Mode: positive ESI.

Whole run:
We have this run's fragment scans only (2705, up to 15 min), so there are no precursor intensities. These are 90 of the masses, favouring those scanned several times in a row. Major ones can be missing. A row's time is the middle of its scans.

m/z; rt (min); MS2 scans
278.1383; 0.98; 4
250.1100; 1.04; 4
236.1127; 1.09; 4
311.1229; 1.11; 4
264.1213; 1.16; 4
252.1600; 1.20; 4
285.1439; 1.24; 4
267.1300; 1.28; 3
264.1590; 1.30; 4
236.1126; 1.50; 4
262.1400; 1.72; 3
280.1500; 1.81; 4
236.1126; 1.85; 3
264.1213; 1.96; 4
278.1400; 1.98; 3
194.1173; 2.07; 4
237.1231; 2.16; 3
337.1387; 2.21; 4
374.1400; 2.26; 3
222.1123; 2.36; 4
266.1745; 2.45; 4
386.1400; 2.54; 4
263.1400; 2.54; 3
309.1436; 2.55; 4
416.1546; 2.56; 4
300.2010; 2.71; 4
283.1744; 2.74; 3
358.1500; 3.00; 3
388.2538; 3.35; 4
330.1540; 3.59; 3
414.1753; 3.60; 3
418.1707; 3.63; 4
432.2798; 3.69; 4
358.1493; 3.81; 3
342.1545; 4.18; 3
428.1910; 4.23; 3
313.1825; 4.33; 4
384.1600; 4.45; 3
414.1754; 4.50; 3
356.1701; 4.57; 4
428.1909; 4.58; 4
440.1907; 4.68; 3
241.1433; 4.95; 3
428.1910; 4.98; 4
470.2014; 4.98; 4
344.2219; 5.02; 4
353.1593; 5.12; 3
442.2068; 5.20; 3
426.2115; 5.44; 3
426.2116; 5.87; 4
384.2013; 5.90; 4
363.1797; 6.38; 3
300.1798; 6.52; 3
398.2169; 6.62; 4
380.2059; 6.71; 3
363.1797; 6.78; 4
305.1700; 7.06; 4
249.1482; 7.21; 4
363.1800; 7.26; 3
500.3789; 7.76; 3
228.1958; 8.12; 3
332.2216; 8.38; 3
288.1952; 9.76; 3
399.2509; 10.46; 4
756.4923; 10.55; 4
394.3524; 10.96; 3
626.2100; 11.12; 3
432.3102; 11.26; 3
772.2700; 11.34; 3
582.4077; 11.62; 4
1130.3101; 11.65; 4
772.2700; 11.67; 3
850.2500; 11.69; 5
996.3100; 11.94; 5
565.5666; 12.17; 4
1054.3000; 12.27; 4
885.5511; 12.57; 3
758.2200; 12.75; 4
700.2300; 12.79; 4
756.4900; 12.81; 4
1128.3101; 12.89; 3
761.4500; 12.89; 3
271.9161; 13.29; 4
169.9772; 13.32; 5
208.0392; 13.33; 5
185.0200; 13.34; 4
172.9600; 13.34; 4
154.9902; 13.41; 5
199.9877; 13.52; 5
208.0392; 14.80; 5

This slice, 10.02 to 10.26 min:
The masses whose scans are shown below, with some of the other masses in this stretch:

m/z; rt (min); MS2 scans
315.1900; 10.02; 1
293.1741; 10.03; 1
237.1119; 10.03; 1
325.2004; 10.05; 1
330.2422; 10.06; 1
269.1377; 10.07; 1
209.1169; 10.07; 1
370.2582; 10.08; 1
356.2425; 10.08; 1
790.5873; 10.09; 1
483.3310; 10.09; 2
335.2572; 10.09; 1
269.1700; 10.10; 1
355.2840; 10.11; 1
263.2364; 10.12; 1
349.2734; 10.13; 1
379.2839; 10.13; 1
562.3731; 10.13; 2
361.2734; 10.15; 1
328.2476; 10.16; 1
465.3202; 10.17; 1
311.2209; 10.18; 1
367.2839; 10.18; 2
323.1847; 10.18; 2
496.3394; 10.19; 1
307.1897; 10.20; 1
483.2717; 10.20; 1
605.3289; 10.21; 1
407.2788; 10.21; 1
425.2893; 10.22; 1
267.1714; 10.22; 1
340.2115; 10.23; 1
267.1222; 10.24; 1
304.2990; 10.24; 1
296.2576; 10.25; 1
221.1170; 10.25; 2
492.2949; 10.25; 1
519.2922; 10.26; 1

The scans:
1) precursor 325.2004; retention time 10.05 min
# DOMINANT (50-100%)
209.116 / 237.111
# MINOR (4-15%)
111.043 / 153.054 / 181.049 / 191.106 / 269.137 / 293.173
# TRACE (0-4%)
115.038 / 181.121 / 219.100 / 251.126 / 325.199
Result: Ion C18H29O5+, likely [M+H]+ of C18H28O5; structure open. Confidence 0.84.
Fragment ions:
  111.043: C6H7O2+
  153.054: C8H9O3+
  181.049: C9H9O4+
  191.106: C12H15O2+
  209.116: C12H17O3+
  237.111: C13H17O4+
  325.199: precursor

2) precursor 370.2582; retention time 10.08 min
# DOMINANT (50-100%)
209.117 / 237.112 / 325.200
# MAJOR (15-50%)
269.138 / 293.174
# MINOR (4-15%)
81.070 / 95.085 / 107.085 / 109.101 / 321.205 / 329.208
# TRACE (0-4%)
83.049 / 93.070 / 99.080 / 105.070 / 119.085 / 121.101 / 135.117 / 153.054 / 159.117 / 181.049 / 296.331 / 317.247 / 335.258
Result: Tentative composition C20H36NO5+. Confidence 0.58.
Fragment ions:
  81.070: C6H9+
  95.085: C7H11+
  107.085: C8H11+
  109.101: C8H13+
  209.117: C12H17O3+
  269.138: C14H21O5+
  293.174: C17H25O4+
  321.205: C19H29O4+
  325.200: C18H29O5+

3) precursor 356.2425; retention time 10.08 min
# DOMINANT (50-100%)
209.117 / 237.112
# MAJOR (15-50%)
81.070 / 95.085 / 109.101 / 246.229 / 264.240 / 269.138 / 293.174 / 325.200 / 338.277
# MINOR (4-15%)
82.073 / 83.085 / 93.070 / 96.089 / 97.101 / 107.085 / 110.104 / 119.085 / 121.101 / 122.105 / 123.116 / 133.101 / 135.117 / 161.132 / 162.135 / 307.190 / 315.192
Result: Tentative composition C19H34NO5+. Confidence 0.72.
Fragment ions:
  81.070: C6H9+
  83.085: C6H11+
  93.070: C7H9+
  95.085: C7H11+
  97.101: C7H13+
  107.085: C8H11+
  109.101: C8H13+
  119.085: C9H11+
  123.116: C9H15+
  135.117: C10H15+
  161.132: C12H17+
  209.117: C12H17O3+
  269.138: C14H21O5+
  293.174: C17H25O4+
  307.190: C18H27O4+
  325.200: C18H29O5+

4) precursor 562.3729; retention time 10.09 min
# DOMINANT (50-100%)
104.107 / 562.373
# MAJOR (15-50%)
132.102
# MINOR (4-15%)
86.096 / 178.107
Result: [M+H]+ of C32H51NO7; a weak lead is LDGCC 22:6, CCC=CCC=CCC=CCC=CCC=CCC=CCCC(=O)OCC(O)COC(OCC[N+](C)(C)C)C(=O)[O-] or something close to it. Confidence 0.66. Class: Glycerolipids.
Fragment ions:
  86.096: C5H12N+
  104.107: C5H14NO+
  132.102: C6H14NO2+
  178.107: C7H16NO4+
  562.373: precursor

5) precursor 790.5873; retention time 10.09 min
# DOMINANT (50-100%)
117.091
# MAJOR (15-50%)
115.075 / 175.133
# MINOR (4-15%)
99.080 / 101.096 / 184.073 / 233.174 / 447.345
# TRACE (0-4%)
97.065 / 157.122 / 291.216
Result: Likely CC(O)COC(C)COC(C)COC(C)COC(C)COC(C)COC(C)COC(C)COC(C)COC(C)COC(C)COC(C)COC(C)CO (C39H80O14, [M+NH4]+). Confidence 0.76. Class: Organooxygen compounds.
Ranked candidates for C39H80O14 [M+NH4]+:
  0.76 CC(O)COC(C)COC(C)COC(C)COC(C)COC(C)COC(C)COC(C)COC(C)COC(C)COC(C)COC(C)COC(C)CO
  0.24 none of these
Fragment ions:
  99.080: C6H11O+
  101.096: C6H13O+
  115.075: C6H11O2+
  117.091: C6H13O2+
  175.133: C9H19O3+
  233.174: C12H25O4+

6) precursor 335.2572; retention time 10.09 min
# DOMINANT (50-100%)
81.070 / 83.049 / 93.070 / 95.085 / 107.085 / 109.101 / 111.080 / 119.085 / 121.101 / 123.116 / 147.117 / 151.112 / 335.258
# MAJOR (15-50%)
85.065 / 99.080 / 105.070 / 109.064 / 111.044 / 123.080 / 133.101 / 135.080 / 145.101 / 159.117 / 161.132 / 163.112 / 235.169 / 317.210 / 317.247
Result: Composition C21H35O3+; not identified further. May be an in-source fragment. Confidence 1.00.
Fragment ions:
  81.070: C6H9+
  83.049: C5H7O+
  85.065: C5H9O+
  93.070: C7H9+
  95.085: C7H11+
  99.080: C6H11O+
  105.070: C8H9+
  107.085: C8H11+
  109.064: C7H9O+
  109.101: C8H13+
  111.044: C6H7O2+
  111.080: C7H11O+
  119.085: C9H11+
  123.080: C8H11O+
  123.116: C9H15+
  135.080: C9H11O+
  147.117: C11H15+
  151.112: C10H15O+
  159.117: C12H15+
  161.132: C12H17+
  163.112: C11H15O+
  235.169: C15H23O2+
  317.247: C21H33O2+
  335.258: precursor

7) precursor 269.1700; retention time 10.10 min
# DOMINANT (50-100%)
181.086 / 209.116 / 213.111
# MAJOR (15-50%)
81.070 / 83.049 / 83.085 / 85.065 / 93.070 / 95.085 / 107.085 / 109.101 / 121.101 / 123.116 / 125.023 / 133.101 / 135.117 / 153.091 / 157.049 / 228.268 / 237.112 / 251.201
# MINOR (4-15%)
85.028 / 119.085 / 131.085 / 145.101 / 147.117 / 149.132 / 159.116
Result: By mass alone: 149.132 C11H17+, 147.117 C11H15+, 109.101 C8H13+, 95.085 C7H11+, 85.065 C5H9O+, 83.085 C6H11+, 83.049 C5H7O+, 81.070 C6H9+. No formula scored well. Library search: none.

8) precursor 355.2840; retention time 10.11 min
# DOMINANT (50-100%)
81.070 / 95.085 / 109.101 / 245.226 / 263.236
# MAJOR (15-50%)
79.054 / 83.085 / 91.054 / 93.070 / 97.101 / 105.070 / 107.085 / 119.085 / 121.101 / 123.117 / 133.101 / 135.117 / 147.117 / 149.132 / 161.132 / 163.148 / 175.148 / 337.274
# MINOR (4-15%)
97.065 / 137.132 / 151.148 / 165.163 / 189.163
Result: Ion C21H39O4+, likely [M+H]+ of C21H38O4; structure open. Confidence 0.95.
Fragment ions:
  79.054: C6H7+
  81.070: C6H9+
  83.085: C6H11+
  91.054: C7H7+
  93.070: C7H9+
  95.085: C7H11+
  97.065: C6H9O+
  97.101: C7H13+
  105.070: C8H9+
  107.085: C8H11+
  109.101: C8H13+
  119.085: C9H11+
  123.117: C9H15+
  135.117: C10H15+
  137.132: C10H17+
  147.117: C11H15+
  149.132: C11H17+
  151.148: C11H19+
  161.132: C12H17+
  163.148: C12H19+
  165.163: C12H21+
  175.148: C13H19+
  189.163: C14H21+
  245.226: C18H29+
  263.236: C18H31O+
  337.274: C21H37O3+

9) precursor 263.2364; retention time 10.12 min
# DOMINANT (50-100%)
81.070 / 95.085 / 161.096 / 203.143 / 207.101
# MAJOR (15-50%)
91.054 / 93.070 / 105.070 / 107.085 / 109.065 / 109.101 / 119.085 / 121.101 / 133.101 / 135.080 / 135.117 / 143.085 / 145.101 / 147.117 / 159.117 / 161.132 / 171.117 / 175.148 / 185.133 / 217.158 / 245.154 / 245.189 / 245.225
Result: Composition C18H31O+; not identified further. Confidence 0.99.
Fragment ions:
  81.070: C6H9+
  91.054: C7H7+
  93.070: C7H9+
  95.085: C7H11+
  105.070: C8H9+
  107.085: C8H11+
  109.065: C7H9O+
  109.101: C8H13+
  119.085: C9H11+
  135.080: C9H11O+
  135.117: C10H15+
  147.117: C11H15+
  161.132: C12H17+
  175.148: C13H19+
  245.225: C18H29+

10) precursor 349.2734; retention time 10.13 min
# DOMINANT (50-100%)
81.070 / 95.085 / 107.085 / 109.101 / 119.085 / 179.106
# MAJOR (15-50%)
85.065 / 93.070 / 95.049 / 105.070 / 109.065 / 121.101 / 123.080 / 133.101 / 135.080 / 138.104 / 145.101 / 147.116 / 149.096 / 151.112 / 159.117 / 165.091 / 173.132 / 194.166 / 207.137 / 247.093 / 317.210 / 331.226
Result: Ion C22H37O3+, likely [M+H]+ of C22H36O3; structure open. Confidence 0.90.
Fragment ions:
  81.070: C6H9+
  85.065: C5H9O+
  93.070: C7H9+
  95.049: C6H7O+
  95.085: C7H11+
  105.070: C8H9+
  107.085: C8H11+
  109.065: C7H9O+
  109.101: C8H13+
  119.085: C9H11+
  123.080: C8H11O+
  135.080: C9H11O+
  147.116: C11H15+
  149.096: C10H13O+
  151.112: C10H15O+
  159.117: C12H15+
  165.091: C10H13O2+
  173.132: C13H17+
  179.106: C11H15O2+
  207.137: C13H19O2+

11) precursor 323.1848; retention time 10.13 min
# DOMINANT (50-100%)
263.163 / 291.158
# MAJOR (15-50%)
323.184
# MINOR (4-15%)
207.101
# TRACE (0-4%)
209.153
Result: Ion C18H27O5+, likely [M+H]+ of C18H26O5; structure open. Confidence 0.98.
Fragment ions:
  207.101: C12H15O3+
  263.163: C16H23O3+
  291.158: C17H23O4+
  323.184: precursor

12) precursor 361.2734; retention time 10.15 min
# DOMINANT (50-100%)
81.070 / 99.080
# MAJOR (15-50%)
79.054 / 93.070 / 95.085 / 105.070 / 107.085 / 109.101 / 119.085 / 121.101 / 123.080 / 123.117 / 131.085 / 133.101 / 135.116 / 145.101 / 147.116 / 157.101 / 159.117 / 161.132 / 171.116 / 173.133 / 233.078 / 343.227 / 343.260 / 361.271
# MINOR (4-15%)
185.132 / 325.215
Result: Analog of Dihydrotestosterone (CC12CCC3C(CCC4CC(=O)CCC43C)C1CCC2O); mass difference +70.0419, +C4H6O. Likely C23H36O3, observed as [M+H]+. The formula is firmer than the structure.
Fragment ions:
  79.054: C6H7+
  81.070: C6H9+
  93.070: C7H9+
  95.085: C7H11+
  99.080: C6H11O+
  105.070: C8H9+
  107.085: C8H11+
  109.101: C8H13+
  119.085: C9H11+
  123.117: C9H15+
  131.085: C10H11+
  135.116: C10H15+
  147.116: C11H15+
  157.101: C12H13+
  159.117: C12H15+
  161.132: C12H17+
  171.116: C13H15+
  173.133: C13H17+
  185.132: C14H17+
  361.271: precursor

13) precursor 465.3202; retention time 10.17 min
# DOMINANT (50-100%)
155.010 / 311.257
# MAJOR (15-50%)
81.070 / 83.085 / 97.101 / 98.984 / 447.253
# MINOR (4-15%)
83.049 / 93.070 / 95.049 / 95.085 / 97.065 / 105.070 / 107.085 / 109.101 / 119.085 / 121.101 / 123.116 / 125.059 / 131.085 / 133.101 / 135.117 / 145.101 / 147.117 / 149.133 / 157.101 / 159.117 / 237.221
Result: Tentative composition C27H45O6+. This scan alone may not settle the call. Confidence 0.89.
Fragment ions:
  81.070: C6H9+
  83.049: C5H7O+
  83.085: C6H11+
  93.070: C7H9+
  95.049: C6H7O+
  95.085: C7H11+
  97.065: C6H9O+
  97.101: C7H13+
  105.070: C8H9+
  107.085: C8H11+
  109.101: C8H13+
  119.085: C9H11+
  123.116: C9H15+
  125.059: C7H9O2+
  131.085: C10H11+
  135.117: C10H15+
  147.117: C11H15+
  149.133: C11H17+
  157.101: C12H13+
  159.117: C12H15+
  237.221: C16H29O+
  311.257: C19H35O3+

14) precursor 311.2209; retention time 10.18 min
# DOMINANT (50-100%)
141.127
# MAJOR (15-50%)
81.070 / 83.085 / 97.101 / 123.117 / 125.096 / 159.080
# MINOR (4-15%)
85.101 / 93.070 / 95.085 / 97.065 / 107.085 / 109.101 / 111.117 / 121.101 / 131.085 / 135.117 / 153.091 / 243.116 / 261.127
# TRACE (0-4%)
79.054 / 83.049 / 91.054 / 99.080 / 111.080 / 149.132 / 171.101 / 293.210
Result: Tentative composition C18H31O4+. Confidence 0.75.
Fragment ions:
  81.070: C6H9+
  83.085: C6H11+
  85.101: C6H13+
  93.070: C7H9+
  95.085: C7H11+
  97.065: C6H9O+
  97.101: C7H13+
  107.085: C8H11+
  109.101: C8H13+
  111.117: C8H15+
  123.117: C9H15+
  125.096: C8H13O+
  131.085: C10H11+
  135.117: C10H15+
  141.127: C9H17O+
  153.091: C9H13O2+
  159.080: C11H11O+

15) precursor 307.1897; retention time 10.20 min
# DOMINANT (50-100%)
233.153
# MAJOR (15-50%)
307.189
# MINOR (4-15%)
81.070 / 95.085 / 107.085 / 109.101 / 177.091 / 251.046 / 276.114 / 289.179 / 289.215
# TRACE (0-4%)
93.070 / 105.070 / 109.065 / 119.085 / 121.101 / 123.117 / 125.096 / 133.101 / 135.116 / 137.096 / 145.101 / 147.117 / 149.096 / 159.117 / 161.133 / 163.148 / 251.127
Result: Composition C18H27O4+; not identified further. Confidence 1.00.
Fragment ions:
  81.070: C6H9+
  95.085: C7H11+
  107.085: C8H11+
  109.101: C8H13+
  177.091: C11H13O2+
  233.153: C15H21O2+
  289.179: C18H25O3+
  307.189: precursor

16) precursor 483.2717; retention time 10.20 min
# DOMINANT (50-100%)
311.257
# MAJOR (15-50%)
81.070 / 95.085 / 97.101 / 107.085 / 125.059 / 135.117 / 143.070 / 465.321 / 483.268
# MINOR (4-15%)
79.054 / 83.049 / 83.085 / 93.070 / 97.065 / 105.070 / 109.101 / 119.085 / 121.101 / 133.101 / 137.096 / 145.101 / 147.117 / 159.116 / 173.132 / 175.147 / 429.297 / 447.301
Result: Ion C22H44O9P+, likely [M+H]+ of C22H43O9P; structure open. Confidence 0.92. Class: Glycerophospholipids.
Fragment ions:
  79.054: C6H7+
  81.070: C6H9+
  83.049: C5H7O+
  83.085: C6H11+
  93.070: C7H9+
  95.085: C7H11+
  97.065: C6H9O+
  97.101: C7H13+
  105.070: C8H9+
  107.085: C8H11+
  109.101: C8H13+
  119.085: C9H11+
  125.059: C7H9O2+
  135.117: C10H15+
  137.096: C9H13O+
  143.070: C7H11O3+
  147.117: C11H15+
  159.116: C12H15+
  173.132: C13H17+
  175.147: C13H19+
  311.257: C19H35O3+
  483.268: precursor

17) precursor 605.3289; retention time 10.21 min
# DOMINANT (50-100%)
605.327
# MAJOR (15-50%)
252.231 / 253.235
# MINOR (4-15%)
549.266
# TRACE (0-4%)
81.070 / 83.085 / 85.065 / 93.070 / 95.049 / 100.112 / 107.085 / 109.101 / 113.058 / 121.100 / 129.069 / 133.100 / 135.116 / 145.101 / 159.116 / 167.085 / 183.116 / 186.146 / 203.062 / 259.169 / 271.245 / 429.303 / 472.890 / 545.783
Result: Tentative composition C31H50NaO10+. This ion alone may not settle the call.

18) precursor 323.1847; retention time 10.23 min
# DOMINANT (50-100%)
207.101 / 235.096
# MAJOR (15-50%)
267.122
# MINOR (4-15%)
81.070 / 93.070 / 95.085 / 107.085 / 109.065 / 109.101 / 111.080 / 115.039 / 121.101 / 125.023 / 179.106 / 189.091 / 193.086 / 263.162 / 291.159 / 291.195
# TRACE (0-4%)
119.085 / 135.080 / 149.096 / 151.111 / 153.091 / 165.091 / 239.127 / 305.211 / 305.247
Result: Ion C18H27O5+, likely [M+H]+ of C18H26O5; structure open. Confidence 0.88.
Fragment ions:
  81.070: C6H9+
  93.070: C7H9+
  95.085: C7H11+
  107.085: C8H11+
  109.065: C7H9O+
  109.101: C8H13+
  111.080: C7H11O+
  115.039: C5H7O3+
  125.023: C6H5O3+
  179.106: C11H15O2+
  189.091: C12H13O2+
  193.086: C11H13O3+
  207.101: C12H15O3+
  235.096: C13H15O4+
  267.122: C14H19O5+
  291.159: C17H23O4+

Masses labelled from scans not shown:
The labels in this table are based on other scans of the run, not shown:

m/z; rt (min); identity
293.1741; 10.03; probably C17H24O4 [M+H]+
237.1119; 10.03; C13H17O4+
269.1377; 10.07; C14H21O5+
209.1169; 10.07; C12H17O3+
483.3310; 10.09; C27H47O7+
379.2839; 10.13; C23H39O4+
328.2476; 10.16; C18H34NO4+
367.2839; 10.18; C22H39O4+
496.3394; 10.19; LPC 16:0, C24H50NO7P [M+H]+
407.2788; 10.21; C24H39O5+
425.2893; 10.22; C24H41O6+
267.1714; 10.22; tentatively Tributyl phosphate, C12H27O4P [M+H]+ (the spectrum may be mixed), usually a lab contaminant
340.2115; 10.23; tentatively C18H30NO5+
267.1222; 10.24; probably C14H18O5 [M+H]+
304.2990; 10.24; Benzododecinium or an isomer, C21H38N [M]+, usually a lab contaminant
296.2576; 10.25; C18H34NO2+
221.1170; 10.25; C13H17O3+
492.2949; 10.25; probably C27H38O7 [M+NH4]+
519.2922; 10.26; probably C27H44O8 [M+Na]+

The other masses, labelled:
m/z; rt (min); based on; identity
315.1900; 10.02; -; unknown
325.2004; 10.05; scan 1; probably C18H28O5 [M+H]+
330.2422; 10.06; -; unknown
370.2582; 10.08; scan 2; tentatively C20H36NO5+
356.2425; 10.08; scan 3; tentatively C19H34NO5+
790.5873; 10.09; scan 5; likely CC(O)COC(C)COC(C)COC(C)COC(C)COC(C)COC(C)COC(C)COC(C)COC(C)COC(C)COC(C)COC(C)CO, C39H80O14 [M+NH4]+, usually a lab contaminant
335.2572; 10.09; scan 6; C21H35O3+
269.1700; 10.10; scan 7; unknown
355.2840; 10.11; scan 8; probably C21H38O4 [M+H]+
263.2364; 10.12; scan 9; C18H31O+
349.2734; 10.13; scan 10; probably C22H36O3 [M+H]+
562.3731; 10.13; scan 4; tentatively LDGCC 22:6 or an isomer, C32H51NO7 [M+H]+
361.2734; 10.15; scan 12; probably C23H36O3 [M+H]+
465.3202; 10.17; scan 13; tentatively C27H45O6+
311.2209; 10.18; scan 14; tentatively C18H31O4+
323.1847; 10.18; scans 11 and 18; probably C18H26O5 [M+H]+
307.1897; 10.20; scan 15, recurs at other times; C18H27O4+ (perhaps background, or a peak's tail)
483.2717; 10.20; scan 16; probably C22H43O9P [M+H]+
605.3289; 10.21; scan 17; tentatively C31H50NaO10+